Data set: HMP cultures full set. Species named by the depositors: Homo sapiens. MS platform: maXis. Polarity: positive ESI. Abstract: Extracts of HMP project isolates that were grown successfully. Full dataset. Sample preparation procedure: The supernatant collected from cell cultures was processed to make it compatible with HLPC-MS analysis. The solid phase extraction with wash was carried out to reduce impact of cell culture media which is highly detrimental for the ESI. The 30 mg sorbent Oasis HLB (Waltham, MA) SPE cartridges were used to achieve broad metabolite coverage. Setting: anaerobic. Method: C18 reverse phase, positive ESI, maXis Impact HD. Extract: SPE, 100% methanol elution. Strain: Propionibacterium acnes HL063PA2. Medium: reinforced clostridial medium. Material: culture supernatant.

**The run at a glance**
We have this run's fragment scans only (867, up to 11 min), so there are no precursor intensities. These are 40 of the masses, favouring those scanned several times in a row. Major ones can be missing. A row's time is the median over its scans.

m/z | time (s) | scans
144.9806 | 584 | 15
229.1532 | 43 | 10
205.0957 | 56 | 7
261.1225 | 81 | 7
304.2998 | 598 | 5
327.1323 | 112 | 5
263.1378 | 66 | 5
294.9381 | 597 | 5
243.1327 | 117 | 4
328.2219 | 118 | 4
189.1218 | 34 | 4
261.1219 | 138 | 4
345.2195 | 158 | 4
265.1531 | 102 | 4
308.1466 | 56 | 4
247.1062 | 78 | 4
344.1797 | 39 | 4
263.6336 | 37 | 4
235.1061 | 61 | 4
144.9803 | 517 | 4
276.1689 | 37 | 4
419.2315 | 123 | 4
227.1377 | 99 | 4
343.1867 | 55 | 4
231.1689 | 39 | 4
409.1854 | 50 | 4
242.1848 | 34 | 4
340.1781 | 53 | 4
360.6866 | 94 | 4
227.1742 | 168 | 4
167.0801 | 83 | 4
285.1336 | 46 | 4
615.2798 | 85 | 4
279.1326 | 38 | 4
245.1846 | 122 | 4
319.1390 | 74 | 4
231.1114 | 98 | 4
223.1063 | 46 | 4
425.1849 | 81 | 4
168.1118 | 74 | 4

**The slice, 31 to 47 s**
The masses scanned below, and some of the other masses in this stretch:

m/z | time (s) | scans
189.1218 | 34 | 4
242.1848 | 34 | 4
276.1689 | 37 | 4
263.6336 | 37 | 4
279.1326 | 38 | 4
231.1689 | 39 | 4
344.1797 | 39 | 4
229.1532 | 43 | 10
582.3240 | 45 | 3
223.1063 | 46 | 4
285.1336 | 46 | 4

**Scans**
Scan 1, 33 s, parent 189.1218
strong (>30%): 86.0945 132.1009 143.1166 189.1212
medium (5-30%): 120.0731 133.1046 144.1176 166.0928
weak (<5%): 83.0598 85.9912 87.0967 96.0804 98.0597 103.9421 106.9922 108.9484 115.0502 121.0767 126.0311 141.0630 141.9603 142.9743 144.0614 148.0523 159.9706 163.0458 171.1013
Putatively Gly-Leu (C8H16N2O3, [M+H]+): CC(C)CC(NC(=O)CN)C(=O)O Stereochemistry is not determined. (Carboxylic acids and derivatives).
Peak formulas, by exact mass:
  132.1009 = C6H14NO2+
  143.1166 = C7H15N2O+
  189.1212 = C8H17N2O3+ precursor

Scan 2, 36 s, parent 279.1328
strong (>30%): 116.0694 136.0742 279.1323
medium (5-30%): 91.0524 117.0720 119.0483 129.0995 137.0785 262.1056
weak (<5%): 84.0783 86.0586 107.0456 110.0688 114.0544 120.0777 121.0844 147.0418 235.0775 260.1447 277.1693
Formula C14H18N2O4, ion [M+H]+. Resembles tyrosyl-proline (NC(Cc1ccc(O)cc1)C(=O)N1CCCC1C(=O)O) but not peak for peak; possibly an isomer. (Organic acids and derivatives > Carboxylic acids and derivatives).
Peak formulas, by exact mass:
  114.0544 = C5H8NO2+
  116.0694 = C5H10NO2+
  119.0483 = C8H7O+
  136.0742 = C8H10NO+
  262.1056 = C14H16NO4+
  279.1323 = C14H19N2O4+ precursor

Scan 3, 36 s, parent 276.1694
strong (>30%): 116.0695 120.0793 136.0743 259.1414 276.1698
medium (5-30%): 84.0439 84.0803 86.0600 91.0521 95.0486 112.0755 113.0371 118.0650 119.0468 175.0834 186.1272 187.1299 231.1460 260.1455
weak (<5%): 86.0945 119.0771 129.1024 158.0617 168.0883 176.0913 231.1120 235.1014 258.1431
Composition C15H22N3O2+; not identified further. Class: Carboxylic acids and derivatives.
Peak formulas, by exact mass:
  84.0439 = C4H6NO+
  84.0803 = C5H10N+
  86.0600 = C4H8NO+
  95.0486 = C6H7O+
  112.0755 = C6H10NO+
  113.0371 = C9H5+
  116.0695 = C5H10NO2+
  118.0650 = C8H8N+
  119.0468 = C6H5N3+•
  120.0793 = C8H10N+
  129.1024 = C6H13N2O+
  136.0743 = C8H10NO+
  186.1272 = C13H16N+
  231.1120 = C13H15N2O2+
  259.1414 = C15H19N2O2+
  276.1698 = C15H22N3O2+ precursor
Ranked candidates for C15H21N3O2 [M+H]+:
  3-(4-aminobutyl)-6-benzylpiperazine-2,5-dione, NCCCCC1NC(=O)C(Cc2ccccc2)NC1=O 22%
  CC(C)C1(C)N=C(C(N)Cc2ccc(O)cc2)NC1=O 6%
  none of these 72%

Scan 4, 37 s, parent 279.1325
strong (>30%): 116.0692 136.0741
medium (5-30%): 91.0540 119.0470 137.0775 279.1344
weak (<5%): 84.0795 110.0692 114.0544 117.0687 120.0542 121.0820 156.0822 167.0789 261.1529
Tentative: tyrosyl-proline (C14H18N2O4, [M+H]+), NC(Cc1ccc(O)cc1)C(=O)N1CCCC1C(=O)O, or a close isomer. (Organic acids and derivatives > Carboxylic acids and derivatives).
Peak formulas, by exact mass:
  91.0540 = C7H7+
  114.0544 = C5H8NO2+
  116.0692 = C5H10NO2+
  136.0741 = C8H10NO+
  279.1344 = C14H19N2O4+ precursor

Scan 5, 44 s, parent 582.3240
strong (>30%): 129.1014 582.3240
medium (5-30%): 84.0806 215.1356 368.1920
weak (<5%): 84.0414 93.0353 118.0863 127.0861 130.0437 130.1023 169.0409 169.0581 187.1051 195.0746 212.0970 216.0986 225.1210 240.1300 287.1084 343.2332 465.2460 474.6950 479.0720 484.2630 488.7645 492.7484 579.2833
Likely formula C26H43N7O8 ([M+H]+, ion C26H44N7O8+). Class: Polypeptides.
Peak formulas, by exact mass:
  84.0806 = C5H10N+
  127.0861 = C6H11N2O+
  129.1014 = C6H13N2O+
  240.1300 = C6H18N5O5+
  343.2332 = C16H31N4O4+
  368.1920 = C16H26N5O5+
  582.3240 = C26H44N7O8+ precursor

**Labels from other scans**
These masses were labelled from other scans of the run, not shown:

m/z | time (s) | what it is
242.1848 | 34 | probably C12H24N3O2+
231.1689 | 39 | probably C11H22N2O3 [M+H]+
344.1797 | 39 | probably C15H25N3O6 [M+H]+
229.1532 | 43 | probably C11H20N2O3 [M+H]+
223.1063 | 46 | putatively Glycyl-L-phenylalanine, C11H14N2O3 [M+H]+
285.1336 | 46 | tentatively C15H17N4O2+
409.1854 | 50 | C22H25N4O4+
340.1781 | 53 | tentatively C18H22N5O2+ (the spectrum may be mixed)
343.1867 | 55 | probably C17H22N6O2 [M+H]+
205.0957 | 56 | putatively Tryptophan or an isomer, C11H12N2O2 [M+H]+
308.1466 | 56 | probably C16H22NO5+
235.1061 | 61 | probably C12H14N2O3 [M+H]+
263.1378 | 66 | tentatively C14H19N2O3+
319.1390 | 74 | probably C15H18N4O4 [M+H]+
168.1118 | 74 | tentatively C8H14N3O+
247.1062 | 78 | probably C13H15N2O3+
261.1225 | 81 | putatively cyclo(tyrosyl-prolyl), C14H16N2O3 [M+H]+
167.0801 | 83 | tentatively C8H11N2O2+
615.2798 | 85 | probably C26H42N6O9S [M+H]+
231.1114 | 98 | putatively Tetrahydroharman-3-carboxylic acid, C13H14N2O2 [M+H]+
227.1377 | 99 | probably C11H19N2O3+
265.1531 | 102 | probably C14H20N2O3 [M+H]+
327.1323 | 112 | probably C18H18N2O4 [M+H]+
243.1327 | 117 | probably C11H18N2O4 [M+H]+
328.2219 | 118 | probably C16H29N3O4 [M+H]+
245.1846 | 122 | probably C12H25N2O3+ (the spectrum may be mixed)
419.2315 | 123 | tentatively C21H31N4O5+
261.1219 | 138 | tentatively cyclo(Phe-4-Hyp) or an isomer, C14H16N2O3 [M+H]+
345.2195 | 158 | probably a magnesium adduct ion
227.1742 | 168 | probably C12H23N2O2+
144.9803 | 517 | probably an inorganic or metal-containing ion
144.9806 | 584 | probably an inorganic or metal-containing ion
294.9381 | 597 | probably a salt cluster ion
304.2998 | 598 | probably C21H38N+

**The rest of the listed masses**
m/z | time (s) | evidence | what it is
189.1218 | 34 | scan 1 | putatively Gly-Leu or an isomer, C8H16N2O3 [M+H]+
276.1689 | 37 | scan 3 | C15H22N3O2+
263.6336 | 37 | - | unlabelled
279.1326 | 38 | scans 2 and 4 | tentatively tyrosyl-proline or an isomer, C14H18N2O4 [M+H]+
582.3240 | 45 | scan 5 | probably C26H43N7O8 [M+H]+
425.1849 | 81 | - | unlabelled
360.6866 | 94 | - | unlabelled